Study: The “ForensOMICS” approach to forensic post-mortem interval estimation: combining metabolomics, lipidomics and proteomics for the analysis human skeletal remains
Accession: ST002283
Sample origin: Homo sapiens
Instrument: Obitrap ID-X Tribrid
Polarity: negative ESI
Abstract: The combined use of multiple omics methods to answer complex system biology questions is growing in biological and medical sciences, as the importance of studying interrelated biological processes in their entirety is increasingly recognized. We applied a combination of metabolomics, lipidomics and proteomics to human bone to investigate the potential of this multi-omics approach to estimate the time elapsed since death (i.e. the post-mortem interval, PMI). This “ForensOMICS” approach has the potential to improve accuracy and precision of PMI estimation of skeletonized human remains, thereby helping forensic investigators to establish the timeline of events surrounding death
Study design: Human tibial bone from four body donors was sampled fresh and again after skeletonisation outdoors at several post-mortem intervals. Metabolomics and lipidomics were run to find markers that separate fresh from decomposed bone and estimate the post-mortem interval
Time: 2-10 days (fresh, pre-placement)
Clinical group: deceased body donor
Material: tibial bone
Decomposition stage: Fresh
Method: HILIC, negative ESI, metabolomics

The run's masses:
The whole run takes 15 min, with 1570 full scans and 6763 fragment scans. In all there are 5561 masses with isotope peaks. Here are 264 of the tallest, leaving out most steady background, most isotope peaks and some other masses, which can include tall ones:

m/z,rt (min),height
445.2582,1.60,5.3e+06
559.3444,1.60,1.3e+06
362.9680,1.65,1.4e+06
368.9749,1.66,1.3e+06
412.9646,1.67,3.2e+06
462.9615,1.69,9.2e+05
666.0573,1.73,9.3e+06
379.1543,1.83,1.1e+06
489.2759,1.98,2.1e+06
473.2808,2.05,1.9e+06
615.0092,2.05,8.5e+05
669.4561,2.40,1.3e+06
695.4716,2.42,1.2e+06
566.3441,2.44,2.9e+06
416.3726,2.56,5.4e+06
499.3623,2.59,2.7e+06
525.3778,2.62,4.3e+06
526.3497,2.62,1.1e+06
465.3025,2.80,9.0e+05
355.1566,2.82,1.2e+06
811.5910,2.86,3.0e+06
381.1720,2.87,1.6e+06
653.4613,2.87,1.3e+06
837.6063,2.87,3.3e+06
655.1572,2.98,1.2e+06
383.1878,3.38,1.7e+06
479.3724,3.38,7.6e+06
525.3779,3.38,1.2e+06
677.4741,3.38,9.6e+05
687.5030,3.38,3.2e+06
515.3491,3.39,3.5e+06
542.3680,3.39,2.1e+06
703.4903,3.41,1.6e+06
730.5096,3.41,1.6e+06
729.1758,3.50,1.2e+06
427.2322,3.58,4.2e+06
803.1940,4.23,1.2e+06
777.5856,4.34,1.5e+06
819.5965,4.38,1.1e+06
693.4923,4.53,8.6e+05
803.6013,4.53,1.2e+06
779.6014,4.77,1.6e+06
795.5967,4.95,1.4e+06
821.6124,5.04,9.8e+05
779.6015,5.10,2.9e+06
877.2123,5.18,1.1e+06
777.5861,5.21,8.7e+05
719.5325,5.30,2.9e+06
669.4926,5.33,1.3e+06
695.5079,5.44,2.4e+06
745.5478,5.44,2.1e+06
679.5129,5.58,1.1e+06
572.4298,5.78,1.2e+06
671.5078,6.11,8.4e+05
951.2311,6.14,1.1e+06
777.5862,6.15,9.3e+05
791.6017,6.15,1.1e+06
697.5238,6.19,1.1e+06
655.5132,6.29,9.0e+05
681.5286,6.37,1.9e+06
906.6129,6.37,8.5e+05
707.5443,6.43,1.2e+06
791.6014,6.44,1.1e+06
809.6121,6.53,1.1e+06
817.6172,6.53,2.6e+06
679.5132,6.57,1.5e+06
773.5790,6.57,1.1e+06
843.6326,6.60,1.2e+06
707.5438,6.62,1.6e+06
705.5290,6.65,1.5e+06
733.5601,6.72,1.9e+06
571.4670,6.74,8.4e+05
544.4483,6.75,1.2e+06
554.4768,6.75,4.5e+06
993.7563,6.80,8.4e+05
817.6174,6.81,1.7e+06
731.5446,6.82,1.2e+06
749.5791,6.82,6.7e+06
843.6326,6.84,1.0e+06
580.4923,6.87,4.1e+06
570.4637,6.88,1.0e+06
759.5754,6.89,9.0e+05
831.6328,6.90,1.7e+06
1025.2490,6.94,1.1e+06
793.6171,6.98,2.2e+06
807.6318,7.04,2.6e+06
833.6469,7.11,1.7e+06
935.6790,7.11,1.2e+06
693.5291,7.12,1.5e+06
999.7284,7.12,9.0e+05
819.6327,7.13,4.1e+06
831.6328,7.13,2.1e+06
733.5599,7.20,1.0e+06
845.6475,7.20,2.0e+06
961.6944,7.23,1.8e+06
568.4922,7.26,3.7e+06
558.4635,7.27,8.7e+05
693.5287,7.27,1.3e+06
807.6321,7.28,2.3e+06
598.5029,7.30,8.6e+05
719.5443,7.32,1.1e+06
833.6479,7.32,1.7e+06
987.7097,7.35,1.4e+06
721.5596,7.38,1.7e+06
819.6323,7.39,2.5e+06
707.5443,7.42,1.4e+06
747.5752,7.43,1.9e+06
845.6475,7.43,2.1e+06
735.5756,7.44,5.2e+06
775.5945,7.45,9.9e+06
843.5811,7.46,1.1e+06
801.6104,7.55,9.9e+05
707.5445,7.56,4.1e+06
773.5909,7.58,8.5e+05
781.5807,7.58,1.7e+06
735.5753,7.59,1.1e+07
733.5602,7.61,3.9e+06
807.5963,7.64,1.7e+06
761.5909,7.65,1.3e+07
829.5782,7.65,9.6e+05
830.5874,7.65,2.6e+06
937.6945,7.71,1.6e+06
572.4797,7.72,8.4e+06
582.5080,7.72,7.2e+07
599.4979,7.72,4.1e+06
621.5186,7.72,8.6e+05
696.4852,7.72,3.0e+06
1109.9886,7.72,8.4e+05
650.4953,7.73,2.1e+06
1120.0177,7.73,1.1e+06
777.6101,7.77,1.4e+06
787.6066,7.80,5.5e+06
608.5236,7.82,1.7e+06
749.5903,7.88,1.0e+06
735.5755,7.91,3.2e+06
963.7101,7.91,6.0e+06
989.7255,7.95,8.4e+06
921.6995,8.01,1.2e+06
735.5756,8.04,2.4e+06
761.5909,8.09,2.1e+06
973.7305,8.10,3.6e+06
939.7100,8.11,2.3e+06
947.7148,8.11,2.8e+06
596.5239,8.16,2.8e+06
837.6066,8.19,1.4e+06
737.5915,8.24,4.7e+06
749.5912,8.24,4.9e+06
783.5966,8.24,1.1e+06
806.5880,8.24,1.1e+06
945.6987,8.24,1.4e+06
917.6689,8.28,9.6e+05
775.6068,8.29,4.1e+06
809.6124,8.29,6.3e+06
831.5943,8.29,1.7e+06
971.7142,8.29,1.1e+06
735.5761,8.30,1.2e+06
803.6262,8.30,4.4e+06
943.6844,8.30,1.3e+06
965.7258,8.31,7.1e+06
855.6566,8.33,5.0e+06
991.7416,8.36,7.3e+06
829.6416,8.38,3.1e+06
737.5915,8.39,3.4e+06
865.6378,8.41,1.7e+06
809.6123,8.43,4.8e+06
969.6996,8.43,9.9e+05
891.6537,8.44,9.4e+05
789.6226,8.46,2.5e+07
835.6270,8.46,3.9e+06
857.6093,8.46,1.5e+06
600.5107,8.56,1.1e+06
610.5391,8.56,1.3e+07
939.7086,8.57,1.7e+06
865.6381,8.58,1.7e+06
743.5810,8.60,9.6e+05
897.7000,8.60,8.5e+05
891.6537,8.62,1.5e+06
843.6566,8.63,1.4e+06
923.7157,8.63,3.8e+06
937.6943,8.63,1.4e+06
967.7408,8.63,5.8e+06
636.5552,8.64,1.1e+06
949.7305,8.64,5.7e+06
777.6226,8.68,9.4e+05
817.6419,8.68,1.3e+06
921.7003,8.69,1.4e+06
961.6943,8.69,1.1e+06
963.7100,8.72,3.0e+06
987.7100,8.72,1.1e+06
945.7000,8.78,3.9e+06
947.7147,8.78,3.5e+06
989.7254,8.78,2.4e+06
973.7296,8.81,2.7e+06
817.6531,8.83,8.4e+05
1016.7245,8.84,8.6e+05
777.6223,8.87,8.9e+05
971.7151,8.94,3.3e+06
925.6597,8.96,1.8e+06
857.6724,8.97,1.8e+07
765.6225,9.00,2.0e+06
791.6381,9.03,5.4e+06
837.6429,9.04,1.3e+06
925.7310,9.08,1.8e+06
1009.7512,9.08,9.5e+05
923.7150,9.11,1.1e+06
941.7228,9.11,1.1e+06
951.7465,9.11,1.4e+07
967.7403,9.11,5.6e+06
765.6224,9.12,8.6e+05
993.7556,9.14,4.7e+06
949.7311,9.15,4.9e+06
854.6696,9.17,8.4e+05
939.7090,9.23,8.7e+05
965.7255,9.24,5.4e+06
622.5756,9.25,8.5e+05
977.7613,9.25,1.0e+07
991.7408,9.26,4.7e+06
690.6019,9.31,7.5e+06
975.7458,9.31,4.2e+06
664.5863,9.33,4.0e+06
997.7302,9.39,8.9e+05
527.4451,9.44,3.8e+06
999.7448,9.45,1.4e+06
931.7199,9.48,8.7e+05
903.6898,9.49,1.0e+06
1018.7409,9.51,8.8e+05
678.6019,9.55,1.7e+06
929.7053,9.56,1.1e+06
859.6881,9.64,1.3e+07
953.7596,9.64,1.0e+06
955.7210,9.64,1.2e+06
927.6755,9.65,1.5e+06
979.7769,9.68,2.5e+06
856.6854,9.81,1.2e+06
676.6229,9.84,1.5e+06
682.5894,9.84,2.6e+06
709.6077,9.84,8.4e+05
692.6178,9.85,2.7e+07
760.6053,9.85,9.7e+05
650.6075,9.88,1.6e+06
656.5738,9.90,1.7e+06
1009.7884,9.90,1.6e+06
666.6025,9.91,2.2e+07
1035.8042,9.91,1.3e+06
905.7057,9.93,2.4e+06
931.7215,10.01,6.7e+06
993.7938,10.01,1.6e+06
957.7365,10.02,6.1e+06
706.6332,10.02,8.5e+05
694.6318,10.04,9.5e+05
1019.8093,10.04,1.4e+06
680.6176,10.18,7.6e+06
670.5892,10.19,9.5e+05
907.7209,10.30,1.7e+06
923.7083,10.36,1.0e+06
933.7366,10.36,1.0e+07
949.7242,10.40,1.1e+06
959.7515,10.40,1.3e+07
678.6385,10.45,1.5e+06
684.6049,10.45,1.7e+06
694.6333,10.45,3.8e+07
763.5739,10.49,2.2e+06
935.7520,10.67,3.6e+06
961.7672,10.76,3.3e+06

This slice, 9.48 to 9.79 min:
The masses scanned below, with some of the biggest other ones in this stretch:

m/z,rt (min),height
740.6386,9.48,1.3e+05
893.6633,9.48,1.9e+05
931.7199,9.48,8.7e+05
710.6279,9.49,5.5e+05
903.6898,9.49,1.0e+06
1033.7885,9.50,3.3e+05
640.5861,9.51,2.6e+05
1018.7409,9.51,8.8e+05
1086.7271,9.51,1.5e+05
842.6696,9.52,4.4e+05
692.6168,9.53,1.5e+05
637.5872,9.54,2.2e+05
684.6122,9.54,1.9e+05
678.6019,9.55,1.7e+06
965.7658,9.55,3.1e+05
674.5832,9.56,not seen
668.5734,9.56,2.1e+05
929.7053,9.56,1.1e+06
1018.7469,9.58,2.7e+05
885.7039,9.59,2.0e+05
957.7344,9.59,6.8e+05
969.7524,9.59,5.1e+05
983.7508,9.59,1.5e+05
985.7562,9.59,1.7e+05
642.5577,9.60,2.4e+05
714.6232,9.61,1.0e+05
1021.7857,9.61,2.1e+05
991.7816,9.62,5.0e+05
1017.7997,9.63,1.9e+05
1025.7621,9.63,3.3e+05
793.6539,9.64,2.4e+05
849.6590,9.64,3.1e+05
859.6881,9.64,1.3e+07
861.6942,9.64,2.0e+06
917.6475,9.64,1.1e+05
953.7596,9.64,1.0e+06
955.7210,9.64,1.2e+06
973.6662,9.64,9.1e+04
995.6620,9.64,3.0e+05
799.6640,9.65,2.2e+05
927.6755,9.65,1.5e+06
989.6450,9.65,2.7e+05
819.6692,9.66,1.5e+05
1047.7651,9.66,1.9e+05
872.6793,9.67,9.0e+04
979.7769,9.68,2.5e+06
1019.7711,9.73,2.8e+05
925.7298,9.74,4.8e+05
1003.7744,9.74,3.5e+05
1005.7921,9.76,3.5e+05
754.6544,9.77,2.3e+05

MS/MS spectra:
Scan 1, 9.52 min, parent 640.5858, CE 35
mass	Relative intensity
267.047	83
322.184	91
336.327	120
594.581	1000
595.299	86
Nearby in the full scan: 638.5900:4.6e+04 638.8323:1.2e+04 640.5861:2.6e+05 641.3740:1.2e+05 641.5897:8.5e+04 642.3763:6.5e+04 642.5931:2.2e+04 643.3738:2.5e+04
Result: Tentative composition C39H78NO5-. Likely class: Sphingolipids.
Peak assignments:
- 336.327 = C22H42NO-
- 594.581 = C38H76NO3- (loss of CH2O2)

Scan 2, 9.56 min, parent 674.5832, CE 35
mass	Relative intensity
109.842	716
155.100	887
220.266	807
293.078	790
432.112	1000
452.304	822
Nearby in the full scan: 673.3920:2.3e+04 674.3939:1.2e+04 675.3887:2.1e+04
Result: Tentative composition C40H81ClNO4-. Another ion of the same compound would help confirm this. Some main peaks are unassigned, so the spectrum may be mixed.

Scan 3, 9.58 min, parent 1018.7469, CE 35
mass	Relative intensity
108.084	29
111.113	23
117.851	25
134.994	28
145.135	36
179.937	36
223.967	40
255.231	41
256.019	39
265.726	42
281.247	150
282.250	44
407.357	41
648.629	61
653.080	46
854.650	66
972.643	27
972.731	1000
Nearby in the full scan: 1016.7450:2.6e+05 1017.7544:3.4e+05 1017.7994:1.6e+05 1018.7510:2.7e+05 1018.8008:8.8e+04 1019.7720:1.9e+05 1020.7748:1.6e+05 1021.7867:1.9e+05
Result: Probably PC 50:6, C58H104NO8P, as [M+HCOO]-.
Peak assignments:
- 255.231 = C16H31O2-
- 281.247 = C18H33O2-
- 648.629 = C42H82NO3-
- 972.731 = C58H103NO8P- (loss of CH2O2)

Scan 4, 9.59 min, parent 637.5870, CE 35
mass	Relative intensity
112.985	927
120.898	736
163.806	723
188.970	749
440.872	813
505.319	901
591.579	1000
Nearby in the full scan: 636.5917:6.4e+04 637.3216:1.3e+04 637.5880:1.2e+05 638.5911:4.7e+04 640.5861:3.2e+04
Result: The ion is C39H77N2O4-. A better scan would help confirm this. Some main peaks are unassigned, so the spectrum may be mixed.

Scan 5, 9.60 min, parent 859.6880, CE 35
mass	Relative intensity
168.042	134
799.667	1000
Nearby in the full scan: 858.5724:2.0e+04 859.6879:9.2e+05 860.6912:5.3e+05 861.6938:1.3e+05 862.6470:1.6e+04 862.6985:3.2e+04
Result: C48H96N2O8P-; most likely C47H95N2O6P as [M+HCOO]-. No structure assigned.
Peak assignments:
- 168.042 = C4H11NO4P-
- 799.667 = C46H92N2O6P- (loss of C2H4O2)

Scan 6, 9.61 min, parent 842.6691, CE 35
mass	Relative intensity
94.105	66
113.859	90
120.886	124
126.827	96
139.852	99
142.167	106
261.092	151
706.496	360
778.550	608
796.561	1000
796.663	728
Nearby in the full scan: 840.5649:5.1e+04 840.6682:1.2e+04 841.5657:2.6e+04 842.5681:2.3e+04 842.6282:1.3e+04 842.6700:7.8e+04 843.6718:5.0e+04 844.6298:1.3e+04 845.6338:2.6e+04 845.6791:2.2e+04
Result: The ion is C48H92NO10-. Some main peaks are unassigned, so the spectrum may be mixed.

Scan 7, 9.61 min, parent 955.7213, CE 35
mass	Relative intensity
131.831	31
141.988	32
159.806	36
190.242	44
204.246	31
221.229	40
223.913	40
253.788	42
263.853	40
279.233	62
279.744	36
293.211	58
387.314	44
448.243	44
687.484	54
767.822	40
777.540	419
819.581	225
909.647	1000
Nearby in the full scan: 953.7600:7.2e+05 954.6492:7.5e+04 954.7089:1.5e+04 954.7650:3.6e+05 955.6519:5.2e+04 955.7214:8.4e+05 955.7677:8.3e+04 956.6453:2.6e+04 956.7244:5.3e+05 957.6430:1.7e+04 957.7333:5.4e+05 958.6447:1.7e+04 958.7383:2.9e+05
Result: Tentative composition C56H100NaO10-. Another ion of the same compound would help confirm this. Some main peaks are unassigned, so the spectrum may be mixed.

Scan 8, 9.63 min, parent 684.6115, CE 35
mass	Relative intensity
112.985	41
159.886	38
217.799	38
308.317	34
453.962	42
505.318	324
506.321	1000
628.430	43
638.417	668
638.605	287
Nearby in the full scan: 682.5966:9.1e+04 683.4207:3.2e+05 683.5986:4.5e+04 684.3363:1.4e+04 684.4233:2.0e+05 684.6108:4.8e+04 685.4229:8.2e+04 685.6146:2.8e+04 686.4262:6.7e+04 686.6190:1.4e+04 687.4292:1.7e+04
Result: Tentative composition C41H82NO6-. Some main peaks are unassigned, so the spectrum may be mixed. The spectrum may be mixed.

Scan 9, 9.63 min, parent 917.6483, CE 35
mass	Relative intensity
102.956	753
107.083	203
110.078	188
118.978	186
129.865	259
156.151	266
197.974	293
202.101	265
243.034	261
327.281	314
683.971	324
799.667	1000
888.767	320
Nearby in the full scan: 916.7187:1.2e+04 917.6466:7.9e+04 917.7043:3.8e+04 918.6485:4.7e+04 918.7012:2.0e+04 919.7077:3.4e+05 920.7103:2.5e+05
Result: Tentative composition C48H96ClN2NaO8P-. Another ion of the same compound would help confirm this.

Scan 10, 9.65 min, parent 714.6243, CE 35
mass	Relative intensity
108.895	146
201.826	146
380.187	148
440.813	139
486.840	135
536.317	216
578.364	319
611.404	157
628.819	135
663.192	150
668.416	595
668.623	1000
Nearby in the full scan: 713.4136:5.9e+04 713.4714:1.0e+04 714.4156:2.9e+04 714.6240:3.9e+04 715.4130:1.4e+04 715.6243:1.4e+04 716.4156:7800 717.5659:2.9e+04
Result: A weak lead: Cer 41:0;O4, C41H83NO5, [M+HCOO]-. Some main peaks are unassigned, so the spectrum may be mixed.

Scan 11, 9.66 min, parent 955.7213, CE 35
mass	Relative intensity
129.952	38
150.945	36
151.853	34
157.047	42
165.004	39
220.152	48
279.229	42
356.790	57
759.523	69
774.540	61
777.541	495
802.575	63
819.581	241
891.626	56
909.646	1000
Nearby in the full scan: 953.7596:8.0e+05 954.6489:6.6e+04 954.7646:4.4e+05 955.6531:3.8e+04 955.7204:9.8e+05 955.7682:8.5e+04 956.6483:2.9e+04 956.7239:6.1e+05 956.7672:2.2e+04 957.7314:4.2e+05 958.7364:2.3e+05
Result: Tentative composition C56H100NaO10-. Another ion of the same compound would help confirm this. Some main peaks are unassigned, so the spectrum may be mixed.

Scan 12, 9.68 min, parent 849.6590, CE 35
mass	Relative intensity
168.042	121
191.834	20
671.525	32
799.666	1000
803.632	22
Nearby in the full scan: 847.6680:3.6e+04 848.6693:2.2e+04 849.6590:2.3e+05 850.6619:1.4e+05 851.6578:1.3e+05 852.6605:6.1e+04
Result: Comes out with scan 5, and the two masses fit one molecule, C47H95N2O6P, as [M+HCOO]- there and [M+Cl]- here. A weak lead: SM 42:1;O2, C47H95N2O6P, [M+Cl]-.

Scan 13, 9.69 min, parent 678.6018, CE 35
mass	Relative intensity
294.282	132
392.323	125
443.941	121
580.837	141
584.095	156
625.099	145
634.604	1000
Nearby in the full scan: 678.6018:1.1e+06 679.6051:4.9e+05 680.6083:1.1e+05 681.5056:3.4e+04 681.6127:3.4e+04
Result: The ion is C42H80NO5-. A better scan would help confirm this.

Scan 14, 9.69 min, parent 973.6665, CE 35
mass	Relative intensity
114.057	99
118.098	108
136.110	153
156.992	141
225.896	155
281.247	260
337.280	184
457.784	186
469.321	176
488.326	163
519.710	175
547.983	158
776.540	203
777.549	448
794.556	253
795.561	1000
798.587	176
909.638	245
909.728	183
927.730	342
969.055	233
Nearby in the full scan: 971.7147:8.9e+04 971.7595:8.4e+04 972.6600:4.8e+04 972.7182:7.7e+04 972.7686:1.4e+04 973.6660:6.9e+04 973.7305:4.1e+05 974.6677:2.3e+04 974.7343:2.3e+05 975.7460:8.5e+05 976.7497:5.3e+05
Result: Not annotated. The spectrum may be mixed.

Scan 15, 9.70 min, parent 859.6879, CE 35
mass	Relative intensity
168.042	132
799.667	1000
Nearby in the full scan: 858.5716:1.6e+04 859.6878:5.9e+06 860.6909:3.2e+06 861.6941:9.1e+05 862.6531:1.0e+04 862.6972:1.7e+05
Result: Elutes with scan 12, and together they fit one molecule, C47H95N2O6P, as [M+Cl]- there and [M+HCOO]- here. That would make the ion C48H96N2O8P-.
Peak assignments:
- 168.042 = C4H11NO4P-
- 799.667 = C46H92N2O6P- (loss of C2H4O2)

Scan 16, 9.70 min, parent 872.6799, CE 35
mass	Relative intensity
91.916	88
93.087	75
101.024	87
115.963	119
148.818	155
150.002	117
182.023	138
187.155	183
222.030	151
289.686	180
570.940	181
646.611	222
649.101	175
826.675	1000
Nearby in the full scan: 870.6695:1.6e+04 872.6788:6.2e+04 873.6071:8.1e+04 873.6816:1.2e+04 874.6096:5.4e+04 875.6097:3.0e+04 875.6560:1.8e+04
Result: Tentative composition C49H94NO11-. A better scan would help confirm this.
Peak assignments:
- 101.024 = C4H5O3-
- 150.002 = C3H4NO6-
- 646.611 = C42H80NO3-
- 826.675 = C48H92NO9- (loss of CH2O2)

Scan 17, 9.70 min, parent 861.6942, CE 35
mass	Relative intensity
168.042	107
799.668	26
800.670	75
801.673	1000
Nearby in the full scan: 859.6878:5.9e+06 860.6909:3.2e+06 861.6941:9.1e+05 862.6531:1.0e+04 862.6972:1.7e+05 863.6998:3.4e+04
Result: A weak lead: SM 42:1;O2, C47H95N2O6P, [M+HCOO]-. What was isolated is the M+2 isotope of that ion.

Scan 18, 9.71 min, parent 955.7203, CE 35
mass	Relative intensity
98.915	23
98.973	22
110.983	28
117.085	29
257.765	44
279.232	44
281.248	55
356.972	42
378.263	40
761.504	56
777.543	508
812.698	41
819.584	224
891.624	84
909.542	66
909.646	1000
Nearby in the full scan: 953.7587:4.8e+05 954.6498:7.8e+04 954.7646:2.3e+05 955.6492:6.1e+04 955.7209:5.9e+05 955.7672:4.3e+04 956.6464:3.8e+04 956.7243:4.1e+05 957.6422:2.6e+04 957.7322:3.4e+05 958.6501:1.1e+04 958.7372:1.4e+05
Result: Tentative composition C56H100NaO10-. Another ion of the same compound would help confirm this. Some main peaks are unassigned, so the spectrum may be mixed.

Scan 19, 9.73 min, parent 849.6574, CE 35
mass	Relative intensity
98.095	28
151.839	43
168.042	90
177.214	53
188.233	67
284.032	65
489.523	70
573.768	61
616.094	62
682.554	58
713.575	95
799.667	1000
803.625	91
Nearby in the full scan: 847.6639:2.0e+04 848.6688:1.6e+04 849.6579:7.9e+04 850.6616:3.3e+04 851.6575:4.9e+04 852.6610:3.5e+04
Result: Elutes with scan 5, and the two masses fit one molecule, C47H95N2O6P, as [M+HCOO]- there and [M+Cl]- here. So this ion is probably C47H95ClN2O6P-.

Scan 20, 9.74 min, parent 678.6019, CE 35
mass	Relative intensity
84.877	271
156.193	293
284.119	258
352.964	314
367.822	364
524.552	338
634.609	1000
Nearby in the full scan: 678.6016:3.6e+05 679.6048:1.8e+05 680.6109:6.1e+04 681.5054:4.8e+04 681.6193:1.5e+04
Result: Reads as inorganic or metal-containing ion.

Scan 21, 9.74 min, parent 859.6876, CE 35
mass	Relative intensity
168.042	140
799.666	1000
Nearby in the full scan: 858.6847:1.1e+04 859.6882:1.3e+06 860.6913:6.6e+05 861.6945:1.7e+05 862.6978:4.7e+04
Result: Elutes with scan 12, and the two masses fit one molecule, C47H95N2O6P, as [M+Cl]- there and [M+HCOO]- here. From this scan alone: A weak lead: PE-Cer 44:1;O2, C46H93N2O6P, [M+CH3COO]-.
Peak assignments:
- 168.042 = C4H11NO4P-
- 799.666 = C46H92N2O6P- (loss of C2H4O2)

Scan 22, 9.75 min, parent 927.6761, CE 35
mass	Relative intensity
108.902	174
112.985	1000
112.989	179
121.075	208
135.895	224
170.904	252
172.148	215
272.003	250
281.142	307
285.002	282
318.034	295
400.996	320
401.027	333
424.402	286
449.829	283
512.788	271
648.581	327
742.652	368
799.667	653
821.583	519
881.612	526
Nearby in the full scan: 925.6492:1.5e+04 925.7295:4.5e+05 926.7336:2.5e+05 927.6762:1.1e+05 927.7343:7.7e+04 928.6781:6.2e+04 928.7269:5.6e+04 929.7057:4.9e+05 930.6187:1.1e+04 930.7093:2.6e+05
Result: Appears at about the same time as scan 12, and the two masses fit one molecule, C47H95N2O6P, as [M+Cl]- there and [M+CF3COO]- here. Without that clue: Tentative composition C49H97N2NaO10P-. Another ion of the same compound would help confirm this.
Peak assignments:
- 112.985 = C2H2NaO4-

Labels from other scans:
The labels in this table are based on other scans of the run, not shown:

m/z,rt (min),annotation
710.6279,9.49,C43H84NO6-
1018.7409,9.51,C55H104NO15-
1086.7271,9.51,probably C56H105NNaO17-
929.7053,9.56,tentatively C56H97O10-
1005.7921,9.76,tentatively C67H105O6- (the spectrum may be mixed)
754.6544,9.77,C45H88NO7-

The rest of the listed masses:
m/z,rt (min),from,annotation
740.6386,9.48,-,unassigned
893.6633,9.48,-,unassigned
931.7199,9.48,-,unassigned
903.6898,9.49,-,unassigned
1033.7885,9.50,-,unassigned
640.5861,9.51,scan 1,tentatively C39H78NO5-
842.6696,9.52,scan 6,probably C48H92NO10- (the spectrum may be mixed)
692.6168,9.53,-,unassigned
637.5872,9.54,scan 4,probably C39H77N2O4- (the spectrum may be mixed)
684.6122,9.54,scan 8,tentatively C41H82NO6- (the spectrum may be mixed)
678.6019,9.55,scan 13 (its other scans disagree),probably C42H80NO5-
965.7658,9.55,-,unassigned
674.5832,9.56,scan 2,"tentatively C40H81ClNO4- (the spectrum may be mixed) (not in the survey scan, so doubtful)"
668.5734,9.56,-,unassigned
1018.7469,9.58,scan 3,"likely PC 50:6, C58H104NO8P [M+HCOO]-"
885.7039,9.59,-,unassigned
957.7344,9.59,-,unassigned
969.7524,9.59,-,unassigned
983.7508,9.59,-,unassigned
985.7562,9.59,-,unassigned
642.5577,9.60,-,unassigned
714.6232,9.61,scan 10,"tentatively Cer 41:0;O4, C41H83NO5 [M+HCOO]- (the spectrum may be mixed)"
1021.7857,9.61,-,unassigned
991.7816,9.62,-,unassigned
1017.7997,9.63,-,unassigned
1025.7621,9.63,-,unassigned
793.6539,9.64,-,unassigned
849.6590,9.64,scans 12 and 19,"tentatively SM 42:1;O2, C47H95N2O6P [M+Cl]-"
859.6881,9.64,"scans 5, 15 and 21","tentatively PE-Cer 44:1;O2, C46H93N2O6P [M+CH3COO]-"
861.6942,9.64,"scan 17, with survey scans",probably an isotope peak of 859.6881
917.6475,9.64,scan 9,tentatively C48H96ClN2NaO8P-
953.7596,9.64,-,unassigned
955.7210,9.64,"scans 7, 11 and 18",tentatively C56H100NaO10- (the spectrum may be mixed)
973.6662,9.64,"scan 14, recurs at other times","unassigned (perhaps background, or a peak's tail)"
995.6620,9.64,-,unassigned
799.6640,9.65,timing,probably [M-H]- of the molecule that gives 859.6881 (tentatively PE-Cer 44:1;O2)
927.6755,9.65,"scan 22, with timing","tentatively C49H97N2NaO10P-, though it may just be [M+CF3COO]- of the molecule that gives 849.6590 (tentatively SM 42:1;O2)"
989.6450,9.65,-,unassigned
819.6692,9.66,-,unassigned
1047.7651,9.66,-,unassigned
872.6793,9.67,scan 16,tentatively C49H94NO11-
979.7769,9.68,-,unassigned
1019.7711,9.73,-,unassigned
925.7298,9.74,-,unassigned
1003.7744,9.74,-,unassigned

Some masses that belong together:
- At 9.64 min, 2 masses probably come from one molecule, tentatively PE-Cer 44:1;O2 (C46H93N2O6P): 859.6881 [M+CH3COO]- and 799.6640 [M-H]-.